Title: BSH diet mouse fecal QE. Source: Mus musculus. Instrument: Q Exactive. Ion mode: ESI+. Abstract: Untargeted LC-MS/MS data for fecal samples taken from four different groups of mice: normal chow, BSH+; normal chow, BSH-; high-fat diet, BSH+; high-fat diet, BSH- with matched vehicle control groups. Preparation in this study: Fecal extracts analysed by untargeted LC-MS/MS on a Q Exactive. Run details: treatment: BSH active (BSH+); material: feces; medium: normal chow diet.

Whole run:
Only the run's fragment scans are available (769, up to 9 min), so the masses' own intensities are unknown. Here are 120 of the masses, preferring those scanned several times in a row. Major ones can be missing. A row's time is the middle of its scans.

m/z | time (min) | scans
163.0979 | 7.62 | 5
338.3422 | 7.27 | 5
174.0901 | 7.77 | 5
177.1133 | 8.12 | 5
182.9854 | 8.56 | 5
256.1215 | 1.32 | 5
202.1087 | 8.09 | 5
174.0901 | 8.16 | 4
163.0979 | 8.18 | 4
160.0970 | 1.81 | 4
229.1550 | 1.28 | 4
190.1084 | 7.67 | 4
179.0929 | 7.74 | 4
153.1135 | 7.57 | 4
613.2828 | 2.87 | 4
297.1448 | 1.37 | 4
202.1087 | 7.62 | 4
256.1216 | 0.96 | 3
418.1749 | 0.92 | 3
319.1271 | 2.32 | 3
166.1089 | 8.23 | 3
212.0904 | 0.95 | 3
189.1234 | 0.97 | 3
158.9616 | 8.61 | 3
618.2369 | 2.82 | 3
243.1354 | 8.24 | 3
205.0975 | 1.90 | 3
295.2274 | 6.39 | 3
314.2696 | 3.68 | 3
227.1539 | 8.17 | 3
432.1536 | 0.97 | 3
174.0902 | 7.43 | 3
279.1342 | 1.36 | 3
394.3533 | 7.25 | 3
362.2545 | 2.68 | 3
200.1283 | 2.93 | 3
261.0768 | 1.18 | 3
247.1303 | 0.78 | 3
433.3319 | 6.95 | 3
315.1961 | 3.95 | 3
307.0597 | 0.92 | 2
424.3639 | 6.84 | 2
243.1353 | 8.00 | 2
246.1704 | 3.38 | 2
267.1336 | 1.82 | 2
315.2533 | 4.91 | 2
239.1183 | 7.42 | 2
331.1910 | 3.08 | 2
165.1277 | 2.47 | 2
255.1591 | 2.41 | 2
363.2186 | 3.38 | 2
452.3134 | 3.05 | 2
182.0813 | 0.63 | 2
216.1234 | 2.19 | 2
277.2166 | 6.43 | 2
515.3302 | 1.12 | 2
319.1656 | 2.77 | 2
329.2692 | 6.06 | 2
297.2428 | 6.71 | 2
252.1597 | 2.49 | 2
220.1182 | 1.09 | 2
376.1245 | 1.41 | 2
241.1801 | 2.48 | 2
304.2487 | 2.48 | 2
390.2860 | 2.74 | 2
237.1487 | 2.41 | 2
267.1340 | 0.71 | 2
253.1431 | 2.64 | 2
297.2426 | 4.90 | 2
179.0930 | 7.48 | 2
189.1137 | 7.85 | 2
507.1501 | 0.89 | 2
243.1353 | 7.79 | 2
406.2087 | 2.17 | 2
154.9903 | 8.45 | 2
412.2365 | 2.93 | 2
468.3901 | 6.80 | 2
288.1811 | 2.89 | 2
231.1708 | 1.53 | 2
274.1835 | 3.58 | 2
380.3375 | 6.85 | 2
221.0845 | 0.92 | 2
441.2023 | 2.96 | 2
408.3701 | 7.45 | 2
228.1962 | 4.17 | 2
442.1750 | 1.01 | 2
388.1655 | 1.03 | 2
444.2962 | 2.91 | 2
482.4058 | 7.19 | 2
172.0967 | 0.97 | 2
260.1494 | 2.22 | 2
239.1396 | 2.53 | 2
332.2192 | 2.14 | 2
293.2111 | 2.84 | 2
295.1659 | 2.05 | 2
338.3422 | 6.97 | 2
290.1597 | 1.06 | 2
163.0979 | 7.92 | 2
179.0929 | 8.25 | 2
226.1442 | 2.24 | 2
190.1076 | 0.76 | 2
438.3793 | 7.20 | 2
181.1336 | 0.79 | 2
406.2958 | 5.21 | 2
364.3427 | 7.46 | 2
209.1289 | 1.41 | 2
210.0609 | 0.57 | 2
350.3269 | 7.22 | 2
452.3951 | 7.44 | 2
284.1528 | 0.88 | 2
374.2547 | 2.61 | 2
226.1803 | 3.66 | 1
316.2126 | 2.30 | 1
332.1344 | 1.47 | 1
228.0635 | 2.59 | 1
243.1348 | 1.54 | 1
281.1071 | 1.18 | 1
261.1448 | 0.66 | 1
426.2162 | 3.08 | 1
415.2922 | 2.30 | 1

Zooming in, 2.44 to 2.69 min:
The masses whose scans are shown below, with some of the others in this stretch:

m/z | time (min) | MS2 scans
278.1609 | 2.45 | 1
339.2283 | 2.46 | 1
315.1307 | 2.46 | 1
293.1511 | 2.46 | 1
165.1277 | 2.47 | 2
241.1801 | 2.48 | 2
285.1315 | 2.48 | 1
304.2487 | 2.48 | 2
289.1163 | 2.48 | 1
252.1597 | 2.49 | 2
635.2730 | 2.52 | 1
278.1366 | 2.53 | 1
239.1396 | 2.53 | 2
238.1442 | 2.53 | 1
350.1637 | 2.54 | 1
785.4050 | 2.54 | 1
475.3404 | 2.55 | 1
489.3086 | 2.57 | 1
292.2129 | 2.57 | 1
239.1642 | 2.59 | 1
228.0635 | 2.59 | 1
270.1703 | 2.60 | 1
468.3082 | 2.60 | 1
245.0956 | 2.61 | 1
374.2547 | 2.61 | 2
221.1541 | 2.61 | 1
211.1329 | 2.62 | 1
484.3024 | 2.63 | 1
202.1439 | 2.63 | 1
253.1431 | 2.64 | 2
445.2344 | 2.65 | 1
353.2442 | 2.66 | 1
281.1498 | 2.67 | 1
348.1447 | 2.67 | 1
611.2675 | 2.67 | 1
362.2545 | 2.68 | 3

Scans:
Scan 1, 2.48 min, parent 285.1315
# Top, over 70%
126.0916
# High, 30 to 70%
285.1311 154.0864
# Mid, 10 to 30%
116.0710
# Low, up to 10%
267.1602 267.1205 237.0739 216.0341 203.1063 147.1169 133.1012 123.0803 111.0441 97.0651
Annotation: Fragments with one fitting formula: 154.0864 C8H12NO2+, 126.0916 C7H12NO+, 116.0710 C5H10NO2+.

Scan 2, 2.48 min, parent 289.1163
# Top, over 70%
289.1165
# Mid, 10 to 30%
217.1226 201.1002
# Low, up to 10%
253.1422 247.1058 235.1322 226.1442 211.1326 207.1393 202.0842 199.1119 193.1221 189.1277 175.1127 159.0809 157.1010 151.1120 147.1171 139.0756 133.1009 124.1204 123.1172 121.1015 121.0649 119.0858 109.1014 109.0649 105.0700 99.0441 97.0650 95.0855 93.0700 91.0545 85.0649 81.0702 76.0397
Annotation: Losses from the precursor: C2H2O to 247.1058. Fragments with one fitting formula: 157.1010 C12H13+, 151.1120 C10H15O+, 133.1009 C10H13+, 123.1172 C9H15+, 121.1015 C9H13+, 121.0649 C8H9O+, 119.0858 C9H11+, 109.1014 C8H13+, 109.0649 C7H9O+, 105.0700 C8H9+, 99.0441 C5H7O2+, 97.0650 C6H9O+, 95.0855 C7H11+, 93.0700 C7H9+, 91.0545 C7H7+, 85.0649 C5H9O+, 81.0702 C6H9+, 76.0397 C2H6NO2+.

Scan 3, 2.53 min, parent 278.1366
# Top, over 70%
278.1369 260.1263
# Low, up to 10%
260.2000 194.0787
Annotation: C13H21NNaO4+; most likely C13H21NO4 as [M+Na]+. No structure assigned. (p = 0.92). Class: Carboxylic acids and derivatives.
Fragment ions: 194.0787 = C8H13NNaO3+ loss of C5H8O | 260.1263 = C13H19NNaO3+ loss of H2O | 278.1369 = C13H21NNaO4+ precursor

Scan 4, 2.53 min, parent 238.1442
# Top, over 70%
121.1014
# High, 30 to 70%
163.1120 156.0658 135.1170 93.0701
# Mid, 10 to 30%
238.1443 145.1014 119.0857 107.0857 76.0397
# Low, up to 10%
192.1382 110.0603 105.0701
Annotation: Composition C13H20NO3+; not identified further. (p = 0.99).
Fragment ions: 76.0397 = C2H6NO2+ | 93.0701 = C7H9+ | 105.0701 = C8H9+ | 107.0857 = C8H11+ | 110.0603 = C6H8NO+ | 119.0857 = C9H11+ | 121.1014 = C9H13+ | 135.1170 = C10H15+ | 145.1014 = C11H13+ loss of C2H7NO3 | 156.0658 = C7H10NO3+ loss of C6H10 | 163.1120 = C11H15O+ loss of C2H5NO2 | 192.1382 = C12H18NO+ loss of CH2O2 | 238.1443 = C13H20NO3+ precursor

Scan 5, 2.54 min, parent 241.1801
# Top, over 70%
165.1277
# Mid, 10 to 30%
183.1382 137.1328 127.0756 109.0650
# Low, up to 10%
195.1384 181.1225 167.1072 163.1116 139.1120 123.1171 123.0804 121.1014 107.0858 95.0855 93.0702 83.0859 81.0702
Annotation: Composition C14H25O3+; not identified further. (p = 1.00).
Fragment ions: 81.0702 = C6H9+ | 83.0859 = C6H11+ | 93.0702 = C7H9+ | 95.0855 = C7H11+ | 107.0858 = C8H11+ | 109.0650 = C7H9O+ | 121.1014 = C9H13+ | 123.0804 = C8H11O+ | 123.1171 = C9H15+ | 127.0756 = C7H11O2+ | 137.1328 = C10H17+ | 139.1120 = C9H15O+ | 163.1116 = C11H15O+ | 165.1277 = C11H17O+ loss of C3H8O2 | 167.1072 = C10H15O2+ loss of C4H10O | 181.1225 = C11H17O2+ loss of C3H8O | 183.1382 = C11H19O2+ loss of C3H6O | 195.1384 = C12H19O2+ loss of C2H6O

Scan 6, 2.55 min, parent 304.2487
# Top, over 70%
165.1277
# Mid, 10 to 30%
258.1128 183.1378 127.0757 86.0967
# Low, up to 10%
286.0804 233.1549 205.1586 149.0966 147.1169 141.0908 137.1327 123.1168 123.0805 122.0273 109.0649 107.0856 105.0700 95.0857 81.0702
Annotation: Fragments with one fitting formula: 95.0857 C7H11+, 86.0967 C5H12N+, 81.0702 C6H9+. Formula candidates: C16H34NO4+ 0.45.

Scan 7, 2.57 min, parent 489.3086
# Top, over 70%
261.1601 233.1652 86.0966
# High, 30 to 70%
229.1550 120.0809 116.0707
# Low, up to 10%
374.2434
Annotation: C26H41N4O5+; most likely C26H40N4O5 as [M+H]+. No structure assigned. (p = 0.99).
Fragment ions: 86.0966 = C5H12N+ | 116.0707 = C5H10NO2+ | 120.0809 = C8H10N+ | 229.1550 = C11H21N2O3+ | 233.1652 = C14H21N2O+ | 261.1601 = C15H21N2O2+ | 374.2434 = C21H32N3O3+
Structure candidates for C26H40N4O5 [M+H]+, most likely first: CCC(C)C(N)C(=O)NC(Cc1ccccc1)C(=O)NC(C(=O)N1CCCC1C(=O)O)C(C)CC (in silico): 0.09 | CCC(C)C(N)C(=O)NC(Cc1ccccc1)C(=O)NC(CC(C)C)C(=O)N1CCCC1C(=O)O (in silico): 0.03 | CCC(C)C(NC(=O)C(Cc1ccccc1)NC(=O)C(N)CC(C)C)C(=O)N1CCCC1C(=O)O (in silico): 0.03 | none of these: 0.85

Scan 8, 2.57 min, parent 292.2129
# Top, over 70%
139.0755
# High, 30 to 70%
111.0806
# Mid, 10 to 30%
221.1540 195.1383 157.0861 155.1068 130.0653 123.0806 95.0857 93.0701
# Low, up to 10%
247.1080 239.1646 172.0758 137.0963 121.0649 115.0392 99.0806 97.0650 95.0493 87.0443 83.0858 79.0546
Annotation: C14H30NO5+; most likely C14H26O5 as [M+NH4]+. No structure assigned. (p = 0.94).
Fragment ions: 79.0546 = C6H7+ | 83.0858 = C6H11+ | 87.0443 = C4H7O2+ | 93.0701 = C7H9+ | 95.0493 = C6H7O+ | 95.0857 = C7H11+ | 97.0650 = C6H9O+ | 99.0806 = C6H11O+ | 111.0806 = C7H11O+ | 115.0392 = C5H7O3+ | 121.0649 = C8H9O+ | 123.0806 = C8H11O+ | 137.0963 = C9H13O+ | 139.0755 = C8H11O2+ | 155.1068 = C9H15O2+ | 157.0861 = C8H13O3+ | 195.1383 = C12H19O2+ | 221.1540 = C14H21O2+ | 239.1646 = C14H23O3+ loss of 2 H2O + NH3
Structure candidates for C14H26O5 [M+NH4]+, most likely first: CCCCCC(O)C1CC(O)C(CCCC(=O)O)O1: 0.15 | none of these: 0.85

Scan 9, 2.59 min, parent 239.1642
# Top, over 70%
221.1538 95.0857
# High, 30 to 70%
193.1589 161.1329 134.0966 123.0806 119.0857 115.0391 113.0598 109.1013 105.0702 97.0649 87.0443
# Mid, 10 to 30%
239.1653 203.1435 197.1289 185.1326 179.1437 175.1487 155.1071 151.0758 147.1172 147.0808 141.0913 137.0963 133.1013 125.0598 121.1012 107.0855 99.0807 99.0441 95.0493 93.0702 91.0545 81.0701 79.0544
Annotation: Composition C14H23O3+; not identified further. (p = 1.00).
Fragment ions: 79.0544 = C6H7+ | 81.0701 = C6H9+ | 87.0443 = C4H7O2+ | 91.0545 = C7H7+ | 93.0702 = C7H9+ | 95.0493 = C6H7O+ | 95.0857 = C7H11+ | 97.0649 = C6H9O+ | 99.0441 = C5H7O2+ | 99.0807 = C6H11O+ | 105.0702 = C8H9+ | 107.0855 = C8H11+ | 109.1013 = C8H13+ | 113.0598 = C6H9O2+ | 115.0391 = C5H7O3+ | 119.0857 = C9H11+ | 121.1012 = C9H13+ | 123.0806 = C8H11O+ | 125.0598 = C7H9O2+ | 133.1013 = C10H13+ | 137.0963 = C9H13O+ | 141.0913 = C8H13O2+ loss of C6H10O | 147.1172 = C11H15+ loss of C3H8O3 | 151.0758 = C9H11O2+ loss of C5H12O | 155.1071 = C9H15O2+ loss of C5H8O | 161.1329 = C12H17+ loss of C2H6O3 | 175.1487 = C13H19+ loss of CH2O2 + H2O | 179.1437 = C12H19O+ loss of C2H4O2 | 185.1326 = C14H17+ loss of 3 H2O | 193.1589 = C13H21O+ loss of CH2O2 | 203.1435 = C14H19O+ loss of 2 H2O | 221.1538 = C14H21O2+ loss of H2O | 239.1653 = C14H23O3+ precursor

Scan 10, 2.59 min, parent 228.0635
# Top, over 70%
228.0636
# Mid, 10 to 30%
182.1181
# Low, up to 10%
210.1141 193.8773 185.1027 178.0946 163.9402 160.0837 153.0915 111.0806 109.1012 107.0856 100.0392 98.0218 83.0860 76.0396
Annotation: Fragments with one fitting formula: 100.0392 C4H6NO2+, 76.0396 C2H6NO2+.

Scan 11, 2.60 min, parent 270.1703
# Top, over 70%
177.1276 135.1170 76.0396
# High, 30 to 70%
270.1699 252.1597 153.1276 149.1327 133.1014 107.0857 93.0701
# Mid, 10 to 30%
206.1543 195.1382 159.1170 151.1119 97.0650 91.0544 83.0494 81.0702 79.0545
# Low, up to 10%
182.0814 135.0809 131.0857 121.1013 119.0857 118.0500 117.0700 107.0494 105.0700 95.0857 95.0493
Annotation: C14H24NO4+; most likely C14H23NO4 as [M+H]+. No structure assigned. (p = 0.71).
Fragment ions: 76.0396 = C2H6NO2+ | 79.0545 = C6H7+ | 81.0702 = C6H9+ | 83.0494 = C5H7O+ | 91.0544 = C7H7+ | 93.0701 = C7H9+ | 95.0493 = C6H7O+ | 95.0857 = C7H11+ | 97.0650 = C6H9O+ | 105.0700 = C8H9+ | 107.0494 = C7H7O+ | 107.0857 = C8H11+ | 117.0700 = C9H9+ | 118.0500 = C4H8NO3+ | 119.0857 = C9H11+ | 121.1013 = C9H13+ | 131.0857 = C10H11+ | 133.1014 = C10H13+ | 135.0809 = C9H11O+ | 135.1170 = C10H15+ | 149.1327 = C11H17+ | 151.1119 = C10H15O+ | 153.1276 = C10H17O+ | 159.1170 = C12H15+ | 177.1276 = C12H17O+ loss of C2H7NO3 | 182.0814 = C9H12NO3+ loss of C5H12O | 195.1382 = C12H19O2+ loss of C2H5NO2 | 206.1543 = C13H20NO+ loss of CH2O2 + H2O | 252.1597 = C14H22NO3+ loss of H2O | 270.1699 = C14H24NO4+ precursor
Structure candidates for C14H23NO4 [M+H]+, most likely first: CCCCCC1C(=O)CCC1CC(=O)NCC(=O)O (in silico): 0.12 | none of these: 0.88

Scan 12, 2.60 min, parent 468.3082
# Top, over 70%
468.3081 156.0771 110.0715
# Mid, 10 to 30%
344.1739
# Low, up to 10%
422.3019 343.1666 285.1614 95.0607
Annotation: C24H42N3O6+; most likely C24H41N3O6 as [M+H]+. No structure assigned. (p = 0.95).
Fragment ions: 95.0607 = C5H7N2+ | 110.0715 = C5H8N3+ | 156.0771 = C6H10N3O2+ | 422.3019 = C23H40N3O4+ loss of CH2O2 | 468.3081 = C24H42N3O6+ precursor

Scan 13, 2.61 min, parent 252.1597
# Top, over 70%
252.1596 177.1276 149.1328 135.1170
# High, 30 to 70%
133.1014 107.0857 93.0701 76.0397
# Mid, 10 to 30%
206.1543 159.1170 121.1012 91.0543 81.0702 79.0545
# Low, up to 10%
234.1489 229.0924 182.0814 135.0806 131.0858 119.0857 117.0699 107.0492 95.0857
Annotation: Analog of *N=CC(=O)O with * = one 8:1 acyl chain; mass difference +54.0470, +C4H6. Likely C14H21NO3, observed as [M+H]+. The link is tentative.
Fragment ions: 76.0397 = C2H6NO2+ | 79.0545 = C6H7+ | 81.0702 = C6H9+ | 93.0701 = C7H9+ | 95.0857 = C7H11+ | 107.0857 = C8H11+ | 121.1012 = C9H13+ | 133.1014 = C10H13+ | 135.0806 = C9H11O+ | 135.1170 = C10H15+ | 149.1328 = C11H17+ | 159.1170 = C12H15+ loss of C2H7NO3 | 177.1276 = C12H17O+ loss of C2H5NO2 | 206.1543 = C13H20NO+ loss of CH2O2 | 252.1596 = C14H22NO3+ precursor

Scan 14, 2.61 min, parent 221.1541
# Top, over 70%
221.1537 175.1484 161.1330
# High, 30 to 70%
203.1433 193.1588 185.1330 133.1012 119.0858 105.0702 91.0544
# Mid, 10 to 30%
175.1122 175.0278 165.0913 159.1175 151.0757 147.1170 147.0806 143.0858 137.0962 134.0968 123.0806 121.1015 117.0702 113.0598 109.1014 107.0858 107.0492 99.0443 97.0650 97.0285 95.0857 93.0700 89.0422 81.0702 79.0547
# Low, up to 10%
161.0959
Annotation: Composition C14H21O2+; not identified further. (p = 1.00).
Fragment ions: 79.0547 = C6H7+ | 81.0702 = C6H9+ | 91.0544 = C7H7+ | 93.0700 = C7H9+ | 95.0857 = C7H11+ | 97.0285 = C5H5O2+ | 97.0650 = C6H9O+ | 99.0443 = C5H7O2+ | 105.0702 = C8H9+ | 107.0492 = C7H7O+ | 107.0858 = C8H11+ | 109.1014 = C8H13+ | 113.0598 = C6H9O2+ | 117.0702 = C9H9+ | 119.0858 = C9H11+ | 121.1015 = C9H13+ | 123.0806 = C8H11O+ loss of C6H10O | 133.1012 = C10H13+ loss of C4H8O2 | 137.0962 = C9H13O+ loss of C5H8O | 143.0858 = C11H11+ | 147.0806 = C10H11O+ loss of C4H10O | 147.1170 = C11H15+ loss of C3H6O2 | 151.0757 = C9H11O2+ loss of C5H10 | 159.1175 = C12H15+ loss of C2H6O2 | 161.0959 = C11H13O+ loss of C3H8O | 161.1330 = C12H17+ loss of C2H4O2 | 165.0913 = C10H13O2+ loss of C4H8 | 175.1122 = C12H15O+ loss of C2H6O | 175.1484 = C13H19+ loss of CH2O2 | 185.1330 = C14H17+ loss of 2 H2O | 193.1588 = C13H21O+ loss of CO | 203.1433 = C14H19O+ loss of H2O | 221.1537 = C14H21O2+ precursor

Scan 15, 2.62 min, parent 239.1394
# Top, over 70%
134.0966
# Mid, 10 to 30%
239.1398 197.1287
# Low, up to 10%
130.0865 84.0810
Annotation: Composition C12H19N2O3+; not identified further. (p = 0.99).
Fragment ions: 84.0810 = C5H10N+ | 130.0865 = C6H12NO2+ | 134.0966 = C9H12N+ | 197.1287 = C10H17N2O2+ loss of C2H2O | 239.1398 = C12H19N2O3+ precursor

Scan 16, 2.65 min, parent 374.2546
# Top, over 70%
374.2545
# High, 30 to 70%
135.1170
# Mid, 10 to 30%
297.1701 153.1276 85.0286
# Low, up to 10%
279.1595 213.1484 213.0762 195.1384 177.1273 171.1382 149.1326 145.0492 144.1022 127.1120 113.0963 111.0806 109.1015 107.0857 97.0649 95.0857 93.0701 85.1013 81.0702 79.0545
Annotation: [M+H]+ of CAR 12:1;O2, C19H35NO6 (rule-based lipid annotation). The places of the oxygens and of any double bond are not determined.
Fragment ions: 79.0545 = C6H7+ | 81.0702 = C6H9+ | 85.0286 = C4H5O2+ | 85.1013 = C6H13+ | 93.0701 = C7H9+ | 95.0857 = C7H11+ | 97.0649 = C6H9O+ | 107.0857 = C8H11+ | 109.1015 = C8H13+ | 111.0806 = C7H11O+ | 113.0963 = C7H13O+ | 127.1120 = C8H15O+ | 135.1170 = C10H15+ | 144.1022 = C7H14NO2+ | 145.0492 = C6H9O4+ | 149.1326 = C11H17+ | 153.1276 = C10H17O+ | 171.1382 = C10H19O2+ | 177.1273 = C12H17O+ | 195.1384 = C12H19O2+ | 213.1484 = C12H21O3+ | 279.1595 = C16H23O4+ | 297.1701 = C16H25O5+ | 374.2545 = C19H36NO6+ precursor

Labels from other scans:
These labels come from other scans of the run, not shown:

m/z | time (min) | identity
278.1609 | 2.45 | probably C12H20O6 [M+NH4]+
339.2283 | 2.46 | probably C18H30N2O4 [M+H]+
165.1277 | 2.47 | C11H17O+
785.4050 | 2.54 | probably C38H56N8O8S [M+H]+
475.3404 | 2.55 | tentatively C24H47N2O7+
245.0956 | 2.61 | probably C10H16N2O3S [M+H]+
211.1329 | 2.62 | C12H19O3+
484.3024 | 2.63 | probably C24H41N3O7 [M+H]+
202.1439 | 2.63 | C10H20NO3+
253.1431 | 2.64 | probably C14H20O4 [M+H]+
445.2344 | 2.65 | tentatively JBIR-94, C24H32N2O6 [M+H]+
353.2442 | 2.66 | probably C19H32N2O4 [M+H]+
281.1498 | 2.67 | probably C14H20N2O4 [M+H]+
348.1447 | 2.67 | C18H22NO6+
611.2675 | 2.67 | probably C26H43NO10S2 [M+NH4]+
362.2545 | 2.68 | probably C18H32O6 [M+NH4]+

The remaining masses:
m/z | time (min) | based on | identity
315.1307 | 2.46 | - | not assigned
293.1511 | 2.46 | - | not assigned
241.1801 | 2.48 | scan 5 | C14H25O3+
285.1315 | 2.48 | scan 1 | not assigned
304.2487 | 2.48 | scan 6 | not assigned
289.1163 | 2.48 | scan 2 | not assigned
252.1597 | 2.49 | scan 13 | probably C14H21NO3 [M+H]+
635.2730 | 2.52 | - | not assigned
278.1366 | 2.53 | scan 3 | probably C13H21NO4 [M+Na]+
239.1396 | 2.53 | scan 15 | C12H19N2O3+
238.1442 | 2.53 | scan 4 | C13H20NO3+
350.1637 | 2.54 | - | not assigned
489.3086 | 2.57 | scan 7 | probably C26H40N4O5 [M+H]+
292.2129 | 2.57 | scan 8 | probably C14H26O5 [M+NH4]+
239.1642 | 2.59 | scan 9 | C14H23O3+
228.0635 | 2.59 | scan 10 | not assigned
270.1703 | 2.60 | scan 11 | probably C14H23NO4 [M+H]+
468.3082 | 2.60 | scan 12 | probably C24H41N3O6 [M+H]+
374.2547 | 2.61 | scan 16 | CAR 12:1;O2, C19H35NO6 [M+H]+
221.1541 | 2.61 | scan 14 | C14H21O2+